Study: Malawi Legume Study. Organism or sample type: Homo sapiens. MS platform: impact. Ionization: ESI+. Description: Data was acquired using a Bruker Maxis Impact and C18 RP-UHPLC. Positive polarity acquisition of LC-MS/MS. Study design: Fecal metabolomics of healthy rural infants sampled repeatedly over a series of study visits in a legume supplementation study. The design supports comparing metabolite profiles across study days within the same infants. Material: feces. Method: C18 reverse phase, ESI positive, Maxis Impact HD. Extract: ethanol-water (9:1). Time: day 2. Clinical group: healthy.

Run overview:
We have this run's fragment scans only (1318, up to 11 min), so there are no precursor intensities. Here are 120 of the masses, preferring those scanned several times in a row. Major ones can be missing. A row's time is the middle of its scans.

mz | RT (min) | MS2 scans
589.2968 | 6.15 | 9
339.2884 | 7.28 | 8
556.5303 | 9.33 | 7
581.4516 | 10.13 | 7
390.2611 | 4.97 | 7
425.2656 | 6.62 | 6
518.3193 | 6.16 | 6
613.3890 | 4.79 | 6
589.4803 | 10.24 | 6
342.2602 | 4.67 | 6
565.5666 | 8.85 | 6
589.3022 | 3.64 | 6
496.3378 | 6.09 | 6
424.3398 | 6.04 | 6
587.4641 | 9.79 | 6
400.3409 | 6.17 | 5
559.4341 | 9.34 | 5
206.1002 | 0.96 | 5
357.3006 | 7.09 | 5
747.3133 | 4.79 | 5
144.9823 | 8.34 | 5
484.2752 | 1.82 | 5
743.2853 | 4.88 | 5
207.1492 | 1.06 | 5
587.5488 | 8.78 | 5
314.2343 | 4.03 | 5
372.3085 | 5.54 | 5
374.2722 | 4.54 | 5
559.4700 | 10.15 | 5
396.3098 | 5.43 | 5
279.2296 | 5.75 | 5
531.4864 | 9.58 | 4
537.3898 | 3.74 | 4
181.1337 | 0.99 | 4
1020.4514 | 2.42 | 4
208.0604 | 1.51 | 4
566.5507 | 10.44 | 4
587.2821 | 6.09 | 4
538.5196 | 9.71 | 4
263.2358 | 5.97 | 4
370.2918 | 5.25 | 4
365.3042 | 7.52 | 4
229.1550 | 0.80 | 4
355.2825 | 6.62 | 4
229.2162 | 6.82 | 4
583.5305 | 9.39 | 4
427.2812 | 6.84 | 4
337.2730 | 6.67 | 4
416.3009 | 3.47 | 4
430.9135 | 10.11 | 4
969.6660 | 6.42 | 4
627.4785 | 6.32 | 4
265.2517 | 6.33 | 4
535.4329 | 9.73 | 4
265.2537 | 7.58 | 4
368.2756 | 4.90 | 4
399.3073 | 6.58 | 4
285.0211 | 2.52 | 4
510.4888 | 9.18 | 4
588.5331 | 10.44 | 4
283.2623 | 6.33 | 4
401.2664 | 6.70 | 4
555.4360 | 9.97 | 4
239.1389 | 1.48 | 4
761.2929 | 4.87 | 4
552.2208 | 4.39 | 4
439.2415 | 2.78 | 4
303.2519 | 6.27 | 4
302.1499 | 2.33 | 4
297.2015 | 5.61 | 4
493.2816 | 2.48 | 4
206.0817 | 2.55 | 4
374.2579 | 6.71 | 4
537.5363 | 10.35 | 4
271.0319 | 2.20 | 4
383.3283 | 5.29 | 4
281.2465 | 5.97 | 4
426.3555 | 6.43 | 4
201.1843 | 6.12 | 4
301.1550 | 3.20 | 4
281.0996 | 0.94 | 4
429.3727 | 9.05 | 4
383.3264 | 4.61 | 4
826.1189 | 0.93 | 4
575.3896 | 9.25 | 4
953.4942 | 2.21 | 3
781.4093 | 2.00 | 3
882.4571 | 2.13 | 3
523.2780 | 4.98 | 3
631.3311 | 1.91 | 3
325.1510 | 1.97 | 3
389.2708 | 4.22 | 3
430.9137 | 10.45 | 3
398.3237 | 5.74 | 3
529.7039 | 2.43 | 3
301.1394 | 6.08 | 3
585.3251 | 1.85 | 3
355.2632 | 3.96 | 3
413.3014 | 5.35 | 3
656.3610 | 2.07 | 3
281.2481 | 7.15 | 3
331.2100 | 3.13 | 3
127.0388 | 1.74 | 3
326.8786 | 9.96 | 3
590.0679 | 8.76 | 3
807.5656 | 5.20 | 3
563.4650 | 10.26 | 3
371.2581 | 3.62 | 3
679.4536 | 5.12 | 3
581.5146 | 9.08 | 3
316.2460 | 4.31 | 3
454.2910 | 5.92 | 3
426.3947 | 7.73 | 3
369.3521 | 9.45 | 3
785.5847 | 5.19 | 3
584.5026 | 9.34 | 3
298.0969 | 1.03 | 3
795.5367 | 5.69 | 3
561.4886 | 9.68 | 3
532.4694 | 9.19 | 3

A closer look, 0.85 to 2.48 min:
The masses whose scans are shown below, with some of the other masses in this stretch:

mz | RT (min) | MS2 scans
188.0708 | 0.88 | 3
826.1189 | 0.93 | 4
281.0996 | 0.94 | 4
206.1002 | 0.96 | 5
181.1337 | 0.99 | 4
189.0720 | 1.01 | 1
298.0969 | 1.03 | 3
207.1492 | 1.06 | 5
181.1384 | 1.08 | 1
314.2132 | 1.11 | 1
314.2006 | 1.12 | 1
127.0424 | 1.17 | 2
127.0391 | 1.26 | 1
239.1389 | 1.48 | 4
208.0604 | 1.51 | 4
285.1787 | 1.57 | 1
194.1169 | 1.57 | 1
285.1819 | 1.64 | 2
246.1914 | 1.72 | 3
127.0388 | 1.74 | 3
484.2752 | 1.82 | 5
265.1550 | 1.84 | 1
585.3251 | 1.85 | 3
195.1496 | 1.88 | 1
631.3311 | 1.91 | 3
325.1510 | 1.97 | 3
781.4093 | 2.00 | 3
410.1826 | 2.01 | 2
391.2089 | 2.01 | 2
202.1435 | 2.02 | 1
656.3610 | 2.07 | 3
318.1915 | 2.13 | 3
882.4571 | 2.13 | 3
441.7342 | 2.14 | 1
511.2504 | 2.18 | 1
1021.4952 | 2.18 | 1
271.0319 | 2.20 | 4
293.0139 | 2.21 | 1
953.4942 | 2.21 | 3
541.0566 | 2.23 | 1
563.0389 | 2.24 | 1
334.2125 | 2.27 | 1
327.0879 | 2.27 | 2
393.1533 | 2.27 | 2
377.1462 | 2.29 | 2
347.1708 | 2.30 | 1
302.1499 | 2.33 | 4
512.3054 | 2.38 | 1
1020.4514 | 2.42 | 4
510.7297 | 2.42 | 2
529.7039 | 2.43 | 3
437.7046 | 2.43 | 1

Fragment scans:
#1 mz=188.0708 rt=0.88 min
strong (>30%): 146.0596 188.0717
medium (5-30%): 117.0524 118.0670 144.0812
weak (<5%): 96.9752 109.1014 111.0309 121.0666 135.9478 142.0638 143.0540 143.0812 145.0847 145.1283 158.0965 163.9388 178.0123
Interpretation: Composition C11H10NO2+; not identified further.
Peak assignments:
- 188.0717: C11H10NO2+ (precursor)
- 146.0596: C9H8NO+
- 144.0812: C10H10N+

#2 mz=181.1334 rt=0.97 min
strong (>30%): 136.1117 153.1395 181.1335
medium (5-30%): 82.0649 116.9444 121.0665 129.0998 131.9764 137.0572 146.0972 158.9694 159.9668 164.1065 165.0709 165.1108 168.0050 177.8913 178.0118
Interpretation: Likely formula C10H16N2O ([M+H]+, ion C10H17N2O+).
Peak assignments:
- 181.1335: C10H17N2O+ (precursor)
- 164.1065: C10H14NO+
- 153.1395: C9H17N2+
- 146.0972: C10H12N+
- 136.1117: C9H14N+
- 82.0649: C5H8N+

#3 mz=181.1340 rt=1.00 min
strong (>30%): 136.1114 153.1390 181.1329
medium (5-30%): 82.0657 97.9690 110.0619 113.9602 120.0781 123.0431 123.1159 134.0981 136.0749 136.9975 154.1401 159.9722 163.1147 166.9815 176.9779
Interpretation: Likely formula C10H16N2O ([M+H]+, ion C10H17N2O+).
Peak assignments:
- 181.1329: C10H17N2O+ (precursor)
- 153.1390: C9H17N2+
- 136.1114: C9H14N+
- 136.0749: C8H10NO+
- 123.1159: C9H15+
- 82.0657: C5H8N+

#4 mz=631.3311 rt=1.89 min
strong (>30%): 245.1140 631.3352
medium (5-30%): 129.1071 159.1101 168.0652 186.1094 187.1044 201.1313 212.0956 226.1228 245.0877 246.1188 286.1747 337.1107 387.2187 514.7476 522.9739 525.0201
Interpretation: Likely formula C27H46N6O11 ([M+H]+, ion C27H47N6O11+). A better scan would help confirm this.
Peak assignments:
- 631.3352: C27H47N6O11+ (precursor)
- 226.1228: C15H16NO+
- 168.0652: C8H10NO3+

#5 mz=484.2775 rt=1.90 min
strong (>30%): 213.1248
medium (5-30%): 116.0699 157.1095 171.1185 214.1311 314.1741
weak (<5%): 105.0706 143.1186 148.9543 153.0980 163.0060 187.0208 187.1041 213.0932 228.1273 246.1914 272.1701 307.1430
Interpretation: Likely formula C22H37N5O7 ([M+H]+, ion C22H38N5O7+). A better scan would help confirm this.
Peak assignments:
- 314.1741: C19H24NO3+
- 307.1430: C19H19N2O2+
- 272.1701: C11H22N5O3+
- 246.1914: C10H24N5O2+
- 213.1248: C10H17N2O3+
- 143.1186: C7H15N2O+
- 116.0699: C5H10NO2+
- 105.0706: C8H9+

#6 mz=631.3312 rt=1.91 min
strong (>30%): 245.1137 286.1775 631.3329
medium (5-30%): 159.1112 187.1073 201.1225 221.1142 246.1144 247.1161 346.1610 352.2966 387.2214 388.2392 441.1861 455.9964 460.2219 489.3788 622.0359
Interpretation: Likely formula C27H46N6O11 ([M+H]+, ion C27H47N6O11+). A better scan would help confirm this.
Peak assignments:
- 631.3329: C27H47N6O11+ (precursor)
- 460.2219: C15H34N5O11+
- 352.2966: C20H38N3O2+
- 201.1225: C9H17N2O3+
- 187.1073: C8H15N2O3+

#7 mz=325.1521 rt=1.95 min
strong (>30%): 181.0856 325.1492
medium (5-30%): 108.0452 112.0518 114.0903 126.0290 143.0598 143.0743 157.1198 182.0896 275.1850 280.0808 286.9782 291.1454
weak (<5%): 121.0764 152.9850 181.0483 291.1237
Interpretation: Ion formula probably C14H21N4O5+. A better scan would help confirm this.
Peak assignments:
- 325.1492: C14H21N4O5+ (precursor)
- 181.0856: C10H13O3+
- 143.0598: C9H7N2+
- 126.0290: C4H4N3O2+
- 121.0764: C7H9N2+
- 108.0452: C6H6NO+

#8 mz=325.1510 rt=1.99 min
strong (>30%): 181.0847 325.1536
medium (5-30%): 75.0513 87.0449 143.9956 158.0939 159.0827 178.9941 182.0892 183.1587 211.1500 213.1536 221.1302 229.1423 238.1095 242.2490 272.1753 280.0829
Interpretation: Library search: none. No formula scored well. Low-mass fragments fit 87.0449 C4H7O2+.

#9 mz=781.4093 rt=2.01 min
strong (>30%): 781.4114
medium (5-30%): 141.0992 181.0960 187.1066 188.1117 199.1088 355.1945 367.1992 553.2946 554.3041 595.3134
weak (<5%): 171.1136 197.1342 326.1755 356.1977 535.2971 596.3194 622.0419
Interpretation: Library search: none. No formula scored well.

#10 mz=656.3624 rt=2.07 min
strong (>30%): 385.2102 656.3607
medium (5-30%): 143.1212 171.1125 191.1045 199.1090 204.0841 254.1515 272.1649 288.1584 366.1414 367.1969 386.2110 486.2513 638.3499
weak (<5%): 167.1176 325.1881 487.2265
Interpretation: Likely formula C29H49N7O10 ([M+H]+, ion C29H50N7O10+). A better scan would help confirm this.
Peak assignments:
- 656.3607: C29H50N7O10+ (precursor)
- 638.3499: C29H48N7O9+
- 487.2265: C22H35N2O10+
- 272.1649: C17H22NO2+
- 199.1090: C9H15N2O3+
- 191.1045: C8H11N6+
- 171.1125: C8H15N2O2+
- 167.1176: C9H15N2O+
Ranked candidates for C29H49N7O10 [M+H]+:
- 0.12 CC(N)C(=O)NC(C(=O)NC(C(=O)N1CCCC1C(=O)N1CCCC1C(=O)NC(C(=O)NC(C)C(=O)O)C(C)O)C(C)O)C(C)C (in silico)
- 0.88 other

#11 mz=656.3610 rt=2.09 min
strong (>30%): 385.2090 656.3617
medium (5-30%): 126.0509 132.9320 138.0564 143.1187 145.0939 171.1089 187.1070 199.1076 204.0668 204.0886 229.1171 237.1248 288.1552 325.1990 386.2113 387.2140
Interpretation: Likely formula C29H49N7O10 ([M+H]+, ion C29H50N7O10+). A better scan would help confirm this.
Peak assignments:
- 656.3617: C29H50N7O10+ (precursor)
- 237.1248: C12H17N2O3+
- 204.0886: C9H10N5O+
- 204.0668: C11H10NO3+
- 199.1076: C9H15N2O3+
- 187.1070: C8H15N2O3+
- 143.1187: C7H15N2O+
Ranked candidates for C29H49N7O10 [M+H]+:
- 0.12 CC(N)C(=O)NC(C(=O)NC(C(=O)N1CCCC1C(=O)N1CCCC1C(=O)NC(C(=O)NC(C)C(=O)O)C(C)O)C(C)O)C(C)C (in silico)
- 0.88 other

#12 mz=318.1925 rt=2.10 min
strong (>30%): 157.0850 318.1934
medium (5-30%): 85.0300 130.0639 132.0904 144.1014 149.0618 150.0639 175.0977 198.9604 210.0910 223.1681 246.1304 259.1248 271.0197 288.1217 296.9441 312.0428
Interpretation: Composition C15H28NO6+; not identified further. A better scan would help confirm this.

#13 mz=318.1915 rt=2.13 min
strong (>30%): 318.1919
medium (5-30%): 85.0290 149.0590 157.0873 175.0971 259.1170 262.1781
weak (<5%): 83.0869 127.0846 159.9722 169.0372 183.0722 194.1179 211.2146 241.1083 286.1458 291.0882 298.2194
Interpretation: A weak lead: CAR 8:1;O2, C15H27NO6, [M+H]+.

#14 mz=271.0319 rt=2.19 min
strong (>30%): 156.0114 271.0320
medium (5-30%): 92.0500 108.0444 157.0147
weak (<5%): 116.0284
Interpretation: [M+H]+ of sulfamethizole (C9H10N4O2S2); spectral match. Cc1nnc(NS(=O)(=O)c2ccc(N)cc2)s1.
Peak assignments:
- 271.0320: C9H11N4O2S2+ (precursor)
- 156.0114: C6H6NO2S+ from *S(=O)(=O)c1ccc(N)cc1
- 116.0284: C3H6N3S+
- 108.0444: C6H6NO+
- 92.0500: C6H6N+ from *c1ccc(N)cc1

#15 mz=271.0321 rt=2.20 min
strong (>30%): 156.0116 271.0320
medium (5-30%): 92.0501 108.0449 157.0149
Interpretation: [M+H]+, C9H10N4O2S2, Cc1nnc(NS(=O)(=O)c2ccc(N)cc2)s1, sulfamethizole [level 2].
Peak assignments:
- 271.0320: C9H11N4O2S2+ (precursor)
- 156.0116: C6H6NO2S+ from *S(=O)(=O)c1ccc(N)cc1
- 108.0449: C6H6NO+
- 92.0501: C6H6N+ from *c1ccc(N)cc1

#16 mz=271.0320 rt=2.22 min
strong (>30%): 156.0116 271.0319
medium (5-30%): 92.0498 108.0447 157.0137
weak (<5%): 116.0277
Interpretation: [M+H]+, C9H10N4O2S2, Cc1nnc(NS(=O)(=O)c2ccc(N)cc2)s1, sulfamethizole [level 2] Regioisomers cannot be ruled out by MS2.
Peak assignments:
- 271.0319: C9H11N4O2S2+ (precursor)
- 156.0116: C6H6NO2S+ from *S(=O)(=O)c1ccc(N)cc1
- 116.0277: C3H6N3S+
- 108.0447: C6H6NO+
- 92.0498: C6H6N+ from *c1ccc(N)cc1

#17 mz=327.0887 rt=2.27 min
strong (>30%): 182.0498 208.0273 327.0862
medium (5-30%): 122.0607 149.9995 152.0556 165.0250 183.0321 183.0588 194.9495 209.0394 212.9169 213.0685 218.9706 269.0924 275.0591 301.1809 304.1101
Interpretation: Ion formula probably C11H15N6O4S+.
Peak assignments:
- 327.0862: C11H15N6O4S+ (precursor)
- 213.0685: C9H13N2O2S+
- 209.0394: C9H9N2O2S+
- 208.0273: C7H6N5OS+
- 183.0588: C8H11N2OS+
- 183.0321: C6H7N4OS+
- 182.0498: C6H8N5S+
- 152.0556: C5H6N5O+
- 122.0607: C7H8NO+
Ranked candidates for C11H14N6O4S [M+H]+:
- 0.40 CSc1nc(NC(=O)NC(C(=O)O)C(C)O)c2[nH]cnc2n1
- 0.60 other

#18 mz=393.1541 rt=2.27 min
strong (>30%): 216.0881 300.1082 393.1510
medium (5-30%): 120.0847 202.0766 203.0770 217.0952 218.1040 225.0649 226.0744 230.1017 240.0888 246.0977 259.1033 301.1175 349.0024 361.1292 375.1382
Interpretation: Ion formula probably C16H21N6O6+. A better scan would help confirm this.
Peak assignments:
- 393.1510: C16H21N6O6+ (precursor)
- 375.1382: C16H19N6O5+
- 300.1082: C14H14N5O3+
- 259.1033: C9H15N4O5+
- 240.0888: C12H10N5O+
- 230.1017: C10H16NO5+
- 225.0649: C13H9N2O2+
- 203.0770: C6H11N4O4+
Ranked candidates for C16H20N6O6 [M+H]+:
- 0.25 COC(=O)NC(C(=O)OC)C(O)Cc1c(C)nc2n(C)c3nc[nH]c3c(=O)n12
- 0.75 other

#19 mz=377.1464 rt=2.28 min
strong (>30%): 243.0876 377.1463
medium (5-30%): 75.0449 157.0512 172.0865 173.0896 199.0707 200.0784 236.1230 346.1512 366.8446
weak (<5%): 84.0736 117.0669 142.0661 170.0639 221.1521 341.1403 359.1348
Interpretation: Tentatively Riboflavin, Cc1cc2nc3c(=O)[nH]c(=O)nc-3n(CC(O)C(O)C(O)CO)c2cc1C (C17H20N4O6, [M+H]+).
Peak assignments:
- 377.1463: C17H21N4O6+ (precursor)
- 359.1348: C17H19N4O5+
- 199.0707: C8H11N2O4+
- 172.0865: C10H10N3+
- 157.0512: C8H5N4+
- 142.0661: C10H8N+
- 117.0669: C4H9N2O2+
- 75.0449: C3H7O2+
Ranked candidates for C17H20N4O6 [M+H]+:
- 0.58 Riboflavin, Cc1cc2nc3c(=O)[nH]c(=O)nc-3n(CC(O)C(O)C(O)CO)c2cc1C
- 0.08 Cc1ccc2c(nc3c(=O)[nH]c(=O)nc-3n2CC(O)C(O)C(O)CO)c1C
- 0.34 other

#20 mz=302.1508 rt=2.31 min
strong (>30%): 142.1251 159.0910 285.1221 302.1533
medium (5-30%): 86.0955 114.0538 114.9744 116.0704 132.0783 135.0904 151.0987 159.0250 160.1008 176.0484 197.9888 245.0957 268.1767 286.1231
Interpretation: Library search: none. No formula scored well. Low-mass fragments fit 116.0704 C5H10NO2+, 86.0955 C5H12N+.

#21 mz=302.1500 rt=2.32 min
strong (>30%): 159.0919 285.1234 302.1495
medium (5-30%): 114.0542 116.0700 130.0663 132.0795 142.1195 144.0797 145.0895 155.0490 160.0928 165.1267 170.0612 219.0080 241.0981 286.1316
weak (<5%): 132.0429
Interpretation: [M+H]+ of C16H19N3O3; probably trp-pro, NC(Cc1c[nH]c2ccccc12)C(=O)N1CCCC1C(=O)O or a near isomer.
Peak assignments:
- 302.1495: C16H20N3O3+ (precursor)
- 285.1234: C16H17N2O3+
- 241.0981: C14H13N2O2+
- 170.0612: C11H8NO+
- 165.1267: C11H17O+
- 159.0919: C10H11N2+
- 155.0490: C11H7O+
- 144.0797: C10H10N+
- 132.0795: C9H10N+
- 130.0663: C9H8N+
- 116.0700: C5H10NO2+
- 114.0542: C5H8NO2+

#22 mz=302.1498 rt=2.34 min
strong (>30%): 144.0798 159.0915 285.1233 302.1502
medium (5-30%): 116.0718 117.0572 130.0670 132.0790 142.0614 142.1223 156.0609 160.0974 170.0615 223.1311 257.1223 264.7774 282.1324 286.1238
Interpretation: [M+H]+ of C16H19N3O3. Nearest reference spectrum trp-pro, NC(Cc1c[nH]c2ccccc12)C(=O)N1CCCC1C(=O)O; the fit is partial, so an isomer is as likely.
Peak assignments:
- 302.1502: C16H20N3O3+ (precursor)
- 285.1233: C16H17N2O3+
- 159.0915: C10H11N2+
- 144.0798: C10H10N+

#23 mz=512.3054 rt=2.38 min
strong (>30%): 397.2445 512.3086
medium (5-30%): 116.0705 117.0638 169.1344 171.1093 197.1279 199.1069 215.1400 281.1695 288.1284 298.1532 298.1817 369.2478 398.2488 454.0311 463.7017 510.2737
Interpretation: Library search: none. No formula scored well. Low-mass fragments fit 169.1344 C9H17N2O+, 116.0705 C5H10NO2+.

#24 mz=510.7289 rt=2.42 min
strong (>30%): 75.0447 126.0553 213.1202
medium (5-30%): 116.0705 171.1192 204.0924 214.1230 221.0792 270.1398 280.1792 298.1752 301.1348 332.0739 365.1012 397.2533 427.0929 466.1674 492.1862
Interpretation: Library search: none. No formula scored well. Low-mass fragments fit 116.0705 C5H10NO2+, 75.0447 C3H7O2+.

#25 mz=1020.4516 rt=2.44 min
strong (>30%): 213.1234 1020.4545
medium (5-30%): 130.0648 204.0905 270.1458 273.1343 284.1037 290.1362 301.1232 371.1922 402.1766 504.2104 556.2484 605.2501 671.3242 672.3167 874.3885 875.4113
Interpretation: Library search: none. No formula scored well. Precursor loses C6H10O4 to 874.3885. Low-mass fragments fit 130.0648 C9H8N+.

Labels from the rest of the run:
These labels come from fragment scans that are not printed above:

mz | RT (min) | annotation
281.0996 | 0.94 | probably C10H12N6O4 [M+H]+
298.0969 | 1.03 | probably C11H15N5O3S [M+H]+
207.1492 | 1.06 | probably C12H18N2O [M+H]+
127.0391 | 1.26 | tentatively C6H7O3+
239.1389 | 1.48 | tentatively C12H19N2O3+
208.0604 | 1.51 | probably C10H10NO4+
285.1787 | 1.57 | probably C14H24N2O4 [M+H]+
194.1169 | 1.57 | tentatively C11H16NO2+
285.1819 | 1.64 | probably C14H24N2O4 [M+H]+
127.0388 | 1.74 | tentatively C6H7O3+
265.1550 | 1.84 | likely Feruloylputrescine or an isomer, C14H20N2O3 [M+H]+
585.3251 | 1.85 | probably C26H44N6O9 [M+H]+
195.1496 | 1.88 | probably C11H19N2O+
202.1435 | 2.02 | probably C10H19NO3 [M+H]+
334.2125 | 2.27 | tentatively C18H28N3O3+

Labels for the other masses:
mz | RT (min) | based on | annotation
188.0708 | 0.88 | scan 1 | C11H10NO2+
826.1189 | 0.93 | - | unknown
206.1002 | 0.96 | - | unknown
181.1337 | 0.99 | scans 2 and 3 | probably C10H16N2O [M+H]+
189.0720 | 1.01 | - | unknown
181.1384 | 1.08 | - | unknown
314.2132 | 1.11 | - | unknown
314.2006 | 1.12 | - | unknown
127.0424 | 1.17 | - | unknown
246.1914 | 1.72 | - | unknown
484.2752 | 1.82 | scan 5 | probably C22H37N5O7 [M+H]+
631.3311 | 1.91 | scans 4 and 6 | probably C27H46N6O11 [M+H]+
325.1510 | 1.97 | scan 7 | tentatively C14H21N4O5+
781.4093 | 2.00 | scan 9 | unknown
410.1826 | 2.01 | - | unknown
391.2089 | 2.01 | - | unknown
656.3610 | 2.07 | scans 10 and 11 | probably C29H49N7O10 [M+H]+
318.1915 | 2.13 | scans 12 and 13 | tentatively CAR 8:1;O2, C15H27NO6 [M+H]+
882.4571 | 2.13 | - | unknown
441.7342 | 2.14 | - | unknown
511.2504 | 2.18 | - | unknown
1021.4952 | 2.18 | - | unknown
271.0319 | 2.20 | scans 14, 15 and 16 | putatively sulfamethizole, C9H10N4O2S2 [M+H]+, often an added standard
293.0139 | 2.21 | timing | probably [M+Na]+ of the molecule that gives 271.0319 (putatively sulfamethizole), often an added standard
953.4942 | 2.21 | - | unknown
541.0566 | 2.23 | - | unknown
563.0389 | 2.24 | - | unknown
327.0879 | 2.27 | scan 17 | tentatively C11H15N6O4S+
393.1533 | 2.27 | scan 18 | tentatively C16H21N6O6+
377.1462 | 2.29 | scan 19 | tentatively Riboflavin, C17H20N4O6 [M+H]+
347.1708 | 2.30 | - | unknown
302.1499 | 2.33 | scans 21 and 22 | likely trp-pro or an isomer, C16H19N3O3 [M+H]+
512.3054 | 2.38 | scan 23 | unknown
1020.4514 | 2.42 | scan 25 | unknown
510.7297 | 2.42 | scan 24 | unknown
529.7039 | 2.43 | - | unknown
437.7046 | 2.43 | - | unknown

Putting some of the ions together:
- At 2.20 min, 2 masses probably come from one molecule, putatively sulfamethizole (C9H10N4O2S2), often an added standard: 271.0319 [M+H]+ and 293.0139 [M+Na]+.